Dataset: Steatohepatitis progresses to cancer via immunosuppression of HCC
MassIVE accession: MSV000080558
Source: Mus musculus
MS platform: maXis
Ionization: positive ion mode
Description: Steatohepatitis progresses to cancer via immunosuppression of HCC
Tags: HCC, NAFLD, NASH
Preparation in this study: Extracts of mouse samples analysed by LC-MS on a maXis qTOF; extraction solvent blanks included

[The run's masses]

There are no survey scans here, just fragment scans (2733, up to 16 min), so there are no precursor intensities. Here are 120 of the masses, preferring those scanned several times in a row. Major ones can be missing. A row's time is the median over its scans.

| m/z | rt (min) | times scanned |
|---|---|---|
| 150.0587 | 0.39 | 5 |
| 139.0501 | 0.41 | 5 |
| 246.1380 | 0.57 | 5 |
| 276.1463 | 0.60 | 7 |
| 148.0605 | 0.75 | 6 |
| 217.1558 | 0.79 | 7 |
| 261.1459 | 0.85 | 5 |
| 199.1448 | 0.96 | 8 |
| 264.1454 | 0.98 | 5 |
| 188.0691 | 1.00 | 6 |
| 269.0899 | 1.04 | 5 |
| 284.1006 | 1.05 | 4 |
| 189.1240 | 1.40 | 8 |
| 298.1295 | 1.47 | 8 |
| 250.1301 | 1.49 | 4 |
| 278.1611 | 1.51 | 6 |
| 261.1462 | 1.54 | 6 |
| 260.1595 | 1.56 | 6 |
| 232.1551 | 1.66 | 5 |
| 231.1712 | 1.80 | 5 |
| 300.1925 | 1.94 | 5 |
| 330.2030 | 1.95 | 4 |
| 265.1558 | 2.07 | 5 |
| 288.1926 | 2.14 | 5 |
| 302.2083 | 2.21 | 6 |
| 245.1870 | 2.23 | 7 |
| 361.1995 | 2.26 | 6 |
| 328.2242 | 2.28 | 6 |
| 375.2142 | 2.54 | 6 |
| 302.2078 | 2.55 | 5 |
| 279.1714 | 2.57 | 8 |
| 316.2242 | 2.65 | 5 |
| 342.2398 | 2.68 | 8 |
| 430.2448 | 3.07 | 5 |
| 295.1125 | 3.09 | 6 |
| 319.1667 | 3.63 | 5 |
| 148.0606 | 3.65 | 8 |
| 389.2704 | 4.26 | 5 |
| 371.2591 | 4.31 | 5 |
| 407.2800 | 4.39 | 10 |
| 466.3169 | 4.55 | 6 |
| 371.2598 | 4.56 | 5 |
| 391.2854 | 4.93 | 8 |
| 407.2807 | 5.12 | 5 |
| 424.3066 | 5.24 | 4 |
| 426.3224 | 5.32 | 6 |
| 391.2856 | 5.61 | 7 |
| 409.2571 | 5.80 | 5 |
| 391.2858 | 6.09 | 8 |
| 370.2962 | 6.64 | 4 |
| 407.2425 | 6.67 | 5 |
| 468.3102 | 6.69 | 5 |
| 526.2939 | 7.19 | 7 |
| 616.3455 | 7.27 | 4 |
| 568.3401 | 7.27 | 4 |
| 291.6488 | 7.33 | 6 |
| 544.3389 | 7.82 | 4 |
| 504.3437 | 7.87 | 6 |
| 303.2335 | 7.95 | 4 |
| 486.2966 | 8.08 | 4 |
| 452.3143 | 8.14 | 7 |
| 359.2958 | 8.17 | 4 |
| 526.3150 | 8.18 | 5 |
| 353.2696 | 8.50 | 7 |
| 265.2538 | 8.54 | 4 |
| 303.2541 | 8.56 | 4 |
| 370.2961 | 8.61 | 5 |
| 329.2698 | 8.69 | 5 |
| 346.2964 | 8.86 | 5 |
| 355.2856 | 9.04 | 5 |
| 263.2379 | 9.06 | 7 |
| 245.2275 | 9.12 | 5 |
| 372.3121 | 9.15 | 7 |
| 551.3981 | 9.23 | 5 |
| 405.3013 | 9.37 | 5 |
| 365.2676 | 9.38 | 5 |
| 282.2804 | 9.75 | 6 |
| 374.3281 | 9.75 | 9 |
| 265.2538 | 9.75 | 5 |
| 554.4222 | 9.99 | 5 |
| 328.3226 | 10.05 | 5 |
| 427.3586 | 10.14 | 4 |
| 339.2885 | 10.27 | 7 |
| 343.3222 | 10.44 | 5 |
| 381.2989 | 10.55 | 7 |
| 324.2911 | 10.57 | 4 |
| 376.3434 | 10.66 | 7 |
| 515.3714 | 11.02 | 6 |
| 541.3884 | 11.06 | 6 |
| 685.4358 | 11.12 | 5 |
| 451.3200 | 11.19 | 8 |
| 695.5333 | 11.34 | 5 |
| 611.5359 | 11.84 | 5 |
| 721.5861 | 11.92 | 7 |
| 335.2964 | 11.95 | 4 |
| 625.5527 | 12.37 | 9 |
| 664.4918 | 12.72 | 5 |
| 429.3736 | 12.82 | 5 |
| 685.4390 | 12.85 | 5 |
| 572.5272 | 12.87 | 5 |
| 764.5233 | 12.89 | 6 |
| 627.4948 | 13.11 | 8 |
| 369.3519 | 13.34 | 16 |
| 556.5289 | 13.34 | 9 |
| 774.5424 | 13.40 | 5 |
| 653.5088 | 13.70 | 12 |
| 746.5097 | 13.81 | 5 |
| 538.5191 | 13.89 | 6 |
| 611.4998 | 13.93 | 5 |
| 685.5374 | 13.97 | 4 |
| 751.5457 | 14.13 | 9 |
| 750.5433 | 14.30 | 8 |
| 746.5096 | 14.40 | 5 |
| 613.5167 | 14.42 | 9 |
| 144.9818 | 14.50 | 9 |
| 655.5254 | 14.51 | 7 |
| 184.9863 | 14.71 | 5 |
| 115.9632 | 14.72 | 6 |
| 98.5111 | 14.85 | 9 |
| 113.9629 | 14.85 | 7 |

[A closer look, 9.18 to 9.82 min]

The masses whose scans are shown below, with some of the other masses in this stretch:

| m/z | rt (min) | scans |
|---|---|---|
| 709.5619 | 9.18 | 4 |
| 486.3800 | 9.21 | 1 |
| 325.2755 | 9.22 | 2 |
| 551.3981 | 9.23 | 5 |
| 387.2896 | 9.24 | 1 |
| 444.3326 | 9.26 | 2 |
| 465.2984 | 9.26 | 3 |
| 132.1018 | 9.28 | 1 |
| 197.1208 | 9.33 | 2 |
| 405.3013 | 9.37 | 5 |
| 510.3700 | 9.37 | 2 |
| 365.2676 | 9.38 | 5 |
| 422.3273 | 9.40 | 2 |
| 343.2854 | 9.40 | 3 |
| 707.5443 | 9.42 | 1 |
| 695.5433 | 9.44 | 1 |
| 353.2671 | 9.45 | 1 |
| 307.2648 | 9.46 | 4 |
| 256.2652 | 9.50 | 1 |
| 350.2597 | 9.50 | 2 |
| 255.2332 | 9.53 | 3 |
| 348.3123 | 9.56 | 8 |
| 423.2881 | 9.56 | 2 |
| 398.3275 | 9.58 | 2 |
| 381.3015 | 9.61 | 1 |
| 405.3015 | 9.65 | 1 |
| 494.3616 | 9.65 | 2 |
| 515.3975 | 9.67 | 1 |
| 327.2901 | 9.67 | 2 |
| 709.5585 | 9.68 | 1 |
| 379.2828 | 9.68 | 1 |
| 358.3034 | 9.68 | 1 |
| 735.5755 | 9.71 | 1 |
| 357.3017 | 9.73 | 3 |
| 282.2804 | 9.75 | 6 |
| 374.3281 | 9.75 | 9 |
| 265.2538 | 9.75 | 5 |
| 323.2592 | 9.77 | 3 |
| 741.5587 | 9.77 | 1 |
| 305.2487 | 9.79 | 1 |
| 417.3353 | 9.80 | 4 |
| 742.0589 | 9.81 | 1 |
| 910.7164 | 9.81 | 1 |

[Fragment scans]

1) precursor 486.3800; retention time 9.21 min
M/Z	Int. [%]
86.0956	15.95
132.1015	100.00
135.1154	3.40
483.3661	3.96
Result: Tentative composition C27H52NO6+. A better scan would help confirm this.
Peaks:
86.0956 = C5H12N+
132.1015 = C6H14NO2+

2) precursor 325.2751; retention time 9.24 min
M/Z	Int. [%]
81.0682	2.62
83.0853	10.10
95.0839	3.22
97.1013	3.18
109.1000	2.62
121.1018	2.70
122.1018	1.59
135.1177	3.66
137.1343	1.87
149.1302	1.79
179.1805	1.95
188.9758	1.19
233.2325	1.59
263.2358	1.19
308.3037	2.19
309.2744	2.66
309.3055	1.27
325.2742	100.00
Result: The ion is C20H37O3+.

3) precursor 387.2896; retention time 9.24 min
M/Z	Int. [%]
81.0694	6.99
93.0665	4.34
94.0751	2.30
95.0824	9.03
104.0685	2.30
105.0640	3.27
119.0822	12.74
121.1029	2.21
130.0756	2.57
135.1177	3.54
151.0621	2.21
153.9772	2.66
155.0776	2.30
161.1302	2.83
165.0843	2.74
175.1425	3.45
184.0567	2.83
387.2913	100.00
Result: Tentative composition C25H39O3+.

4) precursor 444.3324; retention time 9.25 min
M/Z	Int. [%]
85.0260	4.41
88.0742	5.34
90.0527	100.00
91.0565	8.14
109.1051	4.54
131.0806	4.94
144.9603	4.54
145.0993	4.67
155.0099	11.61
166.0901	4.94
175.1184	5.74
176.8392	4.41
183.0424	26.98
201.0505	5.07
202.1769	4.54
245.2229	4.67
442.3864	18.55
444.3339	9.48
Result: Tentative composition C24H46NO6+. A better scan would help confirm this.

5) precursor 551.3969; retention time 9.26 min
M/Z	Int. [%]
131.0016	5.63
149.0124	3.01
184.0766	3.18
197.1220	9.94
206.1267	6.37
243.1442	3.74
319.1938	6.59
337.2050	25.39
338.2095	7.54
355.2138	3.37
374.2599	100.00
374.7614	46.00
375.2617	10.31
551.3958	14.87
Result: Tentative composition C31H56N2O4P+. This ion alone may not settle the call.

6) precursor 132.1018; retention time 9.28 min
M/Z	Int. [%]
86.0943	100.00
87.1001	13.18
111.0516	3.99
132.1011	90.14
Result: The ion is C6H14NO2+.

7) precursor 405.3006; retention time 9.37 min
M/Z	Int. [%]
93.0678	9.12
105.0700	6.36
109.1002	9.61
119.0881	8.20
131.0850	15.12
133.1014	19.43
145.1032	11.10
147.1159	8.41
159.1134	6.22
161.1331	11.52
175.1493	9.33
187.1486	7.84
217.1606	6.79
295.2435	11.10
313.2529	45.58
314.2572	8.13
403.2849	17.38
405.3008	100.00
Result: Probably MG 22:5, C25H40O4, as [M+H]+.
Peaks:
105.0700 = C8H9+
109.1002 = C8H13+
131.0850 = C10H11+
133.1014 = C10H13+
147.1159 = C11H15+
161.1331 = C12H17+
175.1493 = C13H19+
187.1486 = C14H19+
295.2435 = C22H31+
313.2529 = C22H33O+
405.3008 = C25H41O4+ (precursor)

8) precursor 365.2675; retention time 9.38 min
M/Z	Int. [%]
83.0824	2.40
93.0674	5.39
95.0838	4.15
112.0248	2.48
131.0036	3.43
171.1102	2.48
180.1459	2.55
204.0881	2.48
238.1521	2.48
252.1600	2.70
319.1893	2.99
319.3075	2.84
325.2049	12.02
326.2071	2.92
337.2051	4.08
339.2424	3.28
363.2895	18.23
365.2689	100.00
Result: The ion is C20H38NaO4+. This ion alone may not settle the call.

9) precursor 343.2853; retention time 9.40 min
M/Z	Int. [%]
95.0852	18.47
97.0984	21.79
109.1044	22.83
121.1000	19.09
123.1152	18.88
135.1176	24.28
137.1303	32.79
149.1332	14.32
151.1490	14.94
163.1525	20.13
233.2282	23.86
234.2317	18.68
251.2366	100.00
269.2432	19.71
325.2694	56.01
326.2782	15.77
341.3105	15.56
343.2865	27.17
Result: The ion is C20H39O4+. A better scan would help confirm this. Some main peaks are unassigned, so the spectrum may be mixed.

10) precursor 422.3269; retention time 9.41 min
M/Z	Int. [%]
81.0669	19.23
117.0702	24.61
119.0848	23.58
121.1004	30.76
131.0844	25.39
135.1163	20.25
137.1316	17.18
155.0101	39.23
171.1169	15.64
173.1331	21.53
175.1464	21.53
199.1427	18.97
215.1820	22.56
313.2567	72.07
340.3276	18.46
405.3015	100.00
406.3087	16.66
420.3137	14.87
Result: Comes out with scan 7, and together they fit one molecule, C25H40O4, as [M+H]+ there and [M+NH4]+ here. So this ion is probably C25H44NO4+.

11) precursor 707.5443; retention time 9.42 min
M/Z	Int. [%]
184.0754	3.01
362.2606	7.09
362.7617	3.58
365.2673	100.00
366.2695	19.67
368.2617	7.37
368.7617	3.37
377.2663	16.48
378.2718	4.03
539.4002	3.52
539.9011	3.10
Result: Tentative composition C40H76NaO8+.

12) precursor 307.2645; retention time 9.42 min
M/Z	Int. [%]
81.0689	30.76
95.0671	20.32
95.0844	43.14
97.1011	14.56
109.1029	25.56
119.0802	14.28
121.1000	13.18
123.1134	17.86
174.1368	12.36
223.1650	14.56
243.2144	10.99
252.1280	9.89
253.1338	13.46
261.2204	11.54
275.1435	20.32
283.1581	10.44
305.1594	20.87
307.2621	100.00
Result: The ion is C20H35O2+.

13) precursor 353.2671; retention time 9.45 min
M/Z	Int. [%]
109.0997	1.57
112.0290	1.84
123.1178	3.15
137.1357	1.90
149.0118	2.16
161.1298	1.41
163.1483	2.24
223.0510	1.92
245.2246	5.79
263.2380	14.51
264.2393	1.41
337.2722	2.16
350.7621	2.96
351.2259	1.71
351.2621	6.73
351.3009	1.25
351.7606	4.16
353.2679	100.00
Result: Tentative composition C21H37O4+. A better scan would help confirm this.

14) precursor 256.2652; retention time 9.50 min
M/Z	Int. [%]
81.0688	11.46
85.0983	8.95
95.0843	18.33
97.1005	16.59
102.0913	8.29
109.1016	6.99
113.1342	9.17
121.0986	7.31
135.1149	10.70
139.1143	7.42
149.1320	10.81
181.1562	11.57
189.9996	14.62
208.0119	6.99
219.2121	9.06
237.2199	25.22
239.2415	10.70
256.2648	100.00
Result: Tentative composition C16H34NO+. A better scan would help confirm this.

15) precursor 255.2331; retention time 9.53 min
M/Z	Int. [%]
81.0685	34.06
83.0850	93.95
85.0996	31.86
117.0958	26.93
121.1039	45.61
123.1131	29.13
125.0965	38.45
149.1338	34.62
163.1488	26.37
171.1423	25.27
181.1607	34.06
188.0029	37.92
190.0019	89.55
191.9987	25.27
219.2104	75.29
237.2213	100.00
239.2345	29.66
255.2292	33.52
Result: The ion is C16H31O2+. Some main peaks are unassigned, so the spectrum may be mixed.

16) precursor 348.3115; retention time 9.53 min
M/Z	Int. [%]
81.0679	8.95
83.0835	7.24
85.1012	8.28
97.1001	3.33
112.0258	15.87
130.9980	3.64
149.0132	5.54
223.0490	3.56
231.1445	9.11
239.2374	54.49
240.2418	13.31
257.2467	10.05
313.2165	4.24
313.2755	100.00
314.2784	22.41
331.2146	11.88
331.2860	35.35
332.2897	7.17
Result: A weak lead: MG 16:0, C19H38O4, [M+NH4]+.
Peaks:
85.1012 = C6H13+
239.2374 = C16H31O+
257.2467 = C16H33O2+
313.2755 = C19H37O3+
331.2860 = C19H39O4+

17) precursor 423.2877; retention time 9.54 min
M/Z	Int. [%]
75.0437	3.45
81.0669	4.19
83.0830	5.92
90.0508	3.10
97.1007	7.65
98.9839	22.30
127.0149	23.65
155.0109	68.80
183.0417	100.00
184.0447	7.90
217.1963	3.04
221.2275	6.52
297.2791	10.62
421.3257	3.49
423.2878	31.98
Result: Tentative composition C21H44O6P+. A better scan would help confirm this.
Peaks:
97.1007 = C7H13+
98.9839 = H4O4P+
127.0149 = C2H8O4P+
155.0109 = C3H8O5P+
183.0417 = C5H12O5P+
221.2275 = C16H29+
297.2791 = C19H37O2+
423.2878 = C21H44O6P+ (precursor)

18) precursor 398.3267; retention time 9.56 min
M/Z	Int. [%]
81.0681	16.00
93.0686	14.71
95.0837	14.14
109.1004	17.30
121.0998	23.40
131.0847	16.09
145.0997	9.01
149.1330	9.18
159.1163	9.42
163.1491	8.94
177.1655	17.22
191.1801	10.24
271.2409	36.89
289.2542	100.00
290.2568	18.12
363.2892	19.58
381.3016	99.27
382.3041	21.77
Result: A weak lead: MG 20:3, C23H40O4, [M+NH4]+.
Peaks:
93.0686 = C7H9+
109.1004 = C8H13+
131.0847 = C10H11+
149.1330 = C11H17+
159.1163 = C12H15+
163.1491 = C12H19+
191.1801 = C14H23+
271.2409 = C20H31+
289.2542 = C20H33O+
363.2892 = C23H39O3+
381.3016 = C23H41O4+

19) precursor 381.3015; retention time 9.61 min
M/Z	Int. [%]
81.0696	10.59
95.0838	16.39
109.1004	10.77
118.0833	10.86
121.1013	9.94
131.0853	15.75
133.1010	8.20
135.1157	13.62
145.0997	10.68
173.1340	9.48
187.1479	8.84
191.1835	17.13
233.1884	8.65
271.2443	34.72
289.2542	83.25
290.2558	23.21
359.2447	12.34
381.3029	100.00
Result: Comes out with scan 18, and together they fit one molecule, C23H40O4, as [M+NH4]+ there and [M+H]+ here. The ion is then C23H41O4+.
Peaks:
81.0696 = C6H9+
109.1004 = C8H13+
121.1013 = C9H13+
131.0853 = C10H11+
133.1010 = C10H13+
135.1157 = C10H15+
187.1479 = C14H19+
233.1884 = C16H25O+
289.2542 = C20H33O+
381.3029 = C23H41O4+ (precursor)

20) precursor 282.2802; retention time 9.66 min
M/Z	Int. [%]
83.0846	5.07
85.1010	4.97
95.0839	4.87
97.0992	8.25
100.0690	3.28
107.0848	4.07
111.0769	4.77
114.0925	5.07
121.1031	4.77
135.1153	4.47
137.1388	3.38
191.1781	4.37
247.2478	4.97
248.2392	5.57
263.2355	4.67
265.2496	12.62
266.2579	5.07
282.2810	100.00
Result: The ion is C18H36NO+. A better scan would help confirm this.

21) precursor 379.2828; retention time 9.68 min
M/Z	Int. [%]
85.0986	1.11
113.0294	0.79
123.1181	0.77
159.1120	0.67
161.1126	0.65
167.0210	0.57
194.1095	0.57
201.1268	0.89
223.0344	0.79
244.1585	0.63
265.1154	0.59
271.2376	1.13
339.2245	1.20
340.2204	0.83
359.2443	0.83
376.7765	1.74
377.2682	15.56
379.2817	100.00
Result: The ion is C21H40NaO4+. This ion alone may not settle the call.

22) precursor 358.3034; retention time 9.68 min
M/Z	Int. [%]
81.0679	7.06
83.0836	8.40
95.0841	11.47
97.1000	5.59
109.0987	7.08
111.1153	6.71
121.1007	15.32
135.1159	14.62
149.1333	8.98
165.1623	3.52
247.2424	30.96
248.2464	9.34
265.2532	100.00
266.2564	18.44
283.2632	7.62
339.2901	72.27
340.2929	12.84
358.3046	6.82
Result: A weak lead: MG 18:1, C21H40O4, [M+H]+. The selected precursor is its M+1 isotope peak.

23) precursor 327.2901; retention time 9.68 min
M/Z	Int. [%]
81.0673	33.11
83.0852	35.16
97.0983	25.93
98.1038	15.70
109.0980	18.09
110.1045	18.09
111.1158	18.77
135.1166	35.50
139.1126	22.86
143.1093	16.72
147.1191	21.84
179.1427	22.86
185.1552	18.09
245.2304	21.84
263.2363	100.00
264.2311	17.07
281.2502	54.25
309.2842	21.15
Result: A weak lead: FA 18:1;O ethyl ester, C20H38O3, [M+H]+. Some main peaks are unassigned, so the spectrum may be mixed.

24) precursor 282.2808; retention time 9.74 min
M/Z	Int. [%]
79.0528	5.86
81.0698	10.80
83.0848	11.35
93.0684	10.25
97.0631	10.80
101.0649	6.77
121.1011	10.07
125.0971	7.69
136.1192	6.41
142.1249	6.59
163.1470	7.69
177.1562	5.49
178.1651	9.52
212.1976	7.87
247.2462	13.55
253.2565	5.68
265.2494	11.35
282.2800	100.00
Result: Tentative composition C18H36NO+.

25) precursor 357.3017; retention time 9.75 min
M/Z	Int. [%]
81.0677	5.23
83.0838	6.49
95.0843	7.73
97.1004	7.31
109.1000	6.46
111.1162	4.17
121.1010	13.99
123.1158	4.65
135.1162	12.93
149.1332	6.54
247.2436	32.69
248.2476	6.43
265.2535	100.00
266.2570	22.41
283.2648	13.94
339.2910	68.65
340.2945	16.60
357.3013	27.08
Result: MG 18:1, C21H40O4, [M+H]+ (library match).
Peaks:
95.0843 = C7H11+
97.1004 = C7H13+
109.1000 = C8H13+
111.1162 = C8H15+
121.1010 = C9H13+
123.1158 = C9H15+
135.1162 = C10H15+
149.1332 = C11H17+
247.2436 = C18H31+
265.2535 = C18H33O+
283.2648 = C18H35O2+
339.2910 = C21H39O3+
357.3013 = C21H41O4+ (precursor)

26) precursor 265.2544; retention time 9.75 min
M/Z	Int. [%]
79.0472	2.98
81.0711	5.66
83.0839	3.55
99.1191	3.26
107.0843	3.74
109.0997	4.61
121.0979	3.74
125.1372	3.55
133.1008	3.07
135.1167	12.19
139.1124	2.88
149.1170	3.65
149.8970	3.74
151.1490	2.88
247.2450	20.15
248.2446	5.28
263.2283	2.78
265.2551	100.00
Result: Low-mass fragments fit 151.1490 C11H19+, 139.1124 C9H15O+, 135.1167 C10H15+.

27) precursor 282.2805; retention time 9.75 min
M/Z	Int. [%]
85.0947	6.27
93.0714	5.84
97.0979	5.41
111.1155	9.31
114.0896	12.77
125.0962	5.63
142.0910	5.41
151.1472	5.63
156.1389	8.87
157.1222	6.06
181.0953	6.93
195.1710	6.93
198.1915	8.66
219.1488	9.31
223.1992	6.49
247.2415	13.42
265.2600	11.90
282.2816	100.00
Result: Precursor loses H2O + NH3 to 247.2415. Low-mass fragments fit 156.1389 C9H18NO+.

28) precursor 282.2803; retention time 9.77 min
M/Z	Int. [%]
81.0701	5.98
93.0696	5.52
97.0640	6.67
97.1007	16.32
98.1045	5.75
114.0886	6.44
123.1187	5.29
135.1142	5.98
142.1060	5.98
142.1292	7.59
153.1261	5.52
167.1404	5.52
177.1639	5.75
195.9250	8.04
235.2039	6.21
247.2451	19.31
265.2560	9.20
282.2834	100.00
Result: Low-mass fragments fit 97.1007 C7H13+, 81.0701 C6H9+.

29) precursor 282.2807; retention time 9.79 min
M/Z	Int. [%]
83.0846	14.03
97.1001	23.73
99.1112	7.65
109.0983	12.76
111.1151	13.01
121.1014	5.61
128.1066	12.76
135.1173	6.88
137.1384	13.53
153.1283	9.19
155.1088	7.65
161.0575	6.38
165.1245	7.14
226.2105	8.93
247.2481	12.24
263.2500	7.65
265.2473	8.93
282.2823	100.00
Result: Low-mass fragments fit 153.1283 C10H17O+.

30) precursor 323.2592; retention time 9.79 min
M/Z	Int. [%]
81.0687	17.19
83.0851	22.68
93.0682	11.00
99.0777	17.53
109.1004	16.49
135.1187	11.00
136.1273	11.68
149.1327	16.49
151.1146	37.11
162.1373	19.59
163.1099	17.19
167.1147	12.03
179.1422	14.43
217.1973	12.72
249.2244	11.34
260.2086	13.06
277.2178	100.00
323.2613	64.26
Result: Precursor loses C2H6O to 277.2178. Low-mass fragments fit 149.1327 C11H17+, 83.0851 C6H11+.

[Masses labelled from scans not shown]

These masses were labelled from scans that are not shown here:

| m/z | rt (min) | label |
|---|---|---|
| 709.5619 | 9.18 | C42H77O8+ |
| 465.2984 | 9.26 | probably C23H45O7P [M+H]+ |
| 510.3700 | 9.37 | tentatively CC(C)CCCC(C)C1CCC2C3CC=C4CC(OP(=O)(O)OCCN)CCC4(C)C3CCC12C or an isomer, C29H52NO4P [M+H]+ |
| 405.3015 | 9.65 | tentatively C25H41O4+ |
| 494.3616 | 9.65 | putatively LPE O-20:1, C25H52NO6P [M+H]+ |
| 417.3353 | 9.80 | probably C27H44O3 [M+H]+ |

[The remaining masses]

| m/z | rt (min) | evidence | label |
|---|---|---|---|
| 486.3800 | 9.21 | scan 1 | tentatively C27H52NO6+ |
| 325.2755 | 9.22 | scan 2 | probably C20H37O3+ |
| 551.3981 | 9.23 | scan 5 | tentatively C31H56N2O4P+ |
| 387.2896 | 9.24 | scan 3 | tentatively C25H39O3+ |
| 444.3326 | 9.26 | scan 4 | tentatively C24H46NO6+ |
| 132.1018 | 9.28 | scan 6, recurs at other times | probably C6H14NO2+ (perhaps background, or a peak's tail) |
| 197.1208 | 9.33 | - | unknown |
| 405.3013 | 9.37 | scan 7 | likely MG 22:5, C25H40O4 [M+H]+ |
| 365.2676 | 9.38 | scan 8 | probably C20H38NaO4+ |
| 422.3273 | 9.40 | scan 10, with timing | probably [M+NH4]+ of the molecule that gives 405.3013 (likely MG 22:5) |
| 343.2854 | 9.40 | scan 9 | probably C20H39O4+ (the spectrum may be mixed) |
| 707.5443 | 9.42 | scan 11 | tentatively C40H76NaO8+ |
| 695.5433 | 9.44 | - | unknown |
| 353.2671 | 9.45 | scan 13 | tentatively C21H37O4+ |
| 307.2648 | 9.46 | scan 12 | probably C20H35O2+ |
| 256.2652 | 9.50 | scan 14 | tentatively C16H34NO+ |
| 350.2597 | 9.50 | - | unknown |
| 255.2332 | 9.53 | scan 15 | probably C16H31O2+ (the spectrum may be mixed) |
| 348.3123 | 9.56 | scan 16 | tentatively MG 16:0, C19H38O4 [M+NH4]+ |
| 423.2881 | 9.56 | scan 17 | tentatively C21H44O6P+ |
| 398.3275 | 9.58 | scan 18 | tentatively MG 20:3, C23H40O4 [M+NH4]+ |
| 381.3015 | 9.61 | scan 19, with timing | probably [M+H]+ of the molecule that gives 398.3275 (tentatively MG 20:3) |
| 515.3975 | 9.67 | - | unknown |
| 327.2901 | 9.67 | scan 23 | tentatively FA 18:1;O ethyl ester, C20H38O3 [M+H]+ (the spectrum may be mixed) |
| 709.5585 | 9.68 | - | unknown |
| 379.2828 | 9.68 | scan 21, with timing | probably [M+Na]+ of the molecule that gives 357.3017 (putatively MG 18:1) |
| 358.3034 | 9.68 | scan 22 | perhaps an isotope peak of C21H41O4+ |
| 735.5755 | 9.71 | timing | probably [2M+Na]+ of the molecule that gives 357.3017 (putatively MG 18:1) |
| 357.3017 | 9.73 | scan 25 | putatively MG 18:1, C21H40O4 [M+H]+ |
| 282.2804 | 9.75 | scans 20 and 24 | probably C18H36NO+ |
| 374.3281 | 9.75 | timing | probably [M+NH4]+ of the molecule that gives 357.3017 (putatively MG 18:1) |
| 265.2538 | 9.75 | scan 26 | unknown |
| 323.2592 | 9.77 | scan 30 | unknown |
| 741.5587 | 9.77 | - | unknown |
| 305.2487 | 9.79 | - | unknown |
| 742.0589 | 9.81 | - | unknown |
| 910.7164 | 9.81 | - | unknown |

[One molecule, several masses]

- At 9.37 min, 2 masses probably come from one molecule, likely MG 22:5 (C25H40O4): 405.3013 [M+H]+ and 422.3273 [M+NH4]+.
- At 9.58 min, 2 masses probably come from one molecule, tentatively MG 20:3 (C23H40O4): 398.3275 [M+NH4]+ and 381.3015 [M+H]+.
- At 9.73 min, 4 masses probably come from one molecule, putatively MG 18:1 (C21H40O4): 357.3017 [M+H]+, 379.2828 [M+Na]+, 374.3281 [M+NH4]+ and 735.5755 [2M+Na]+.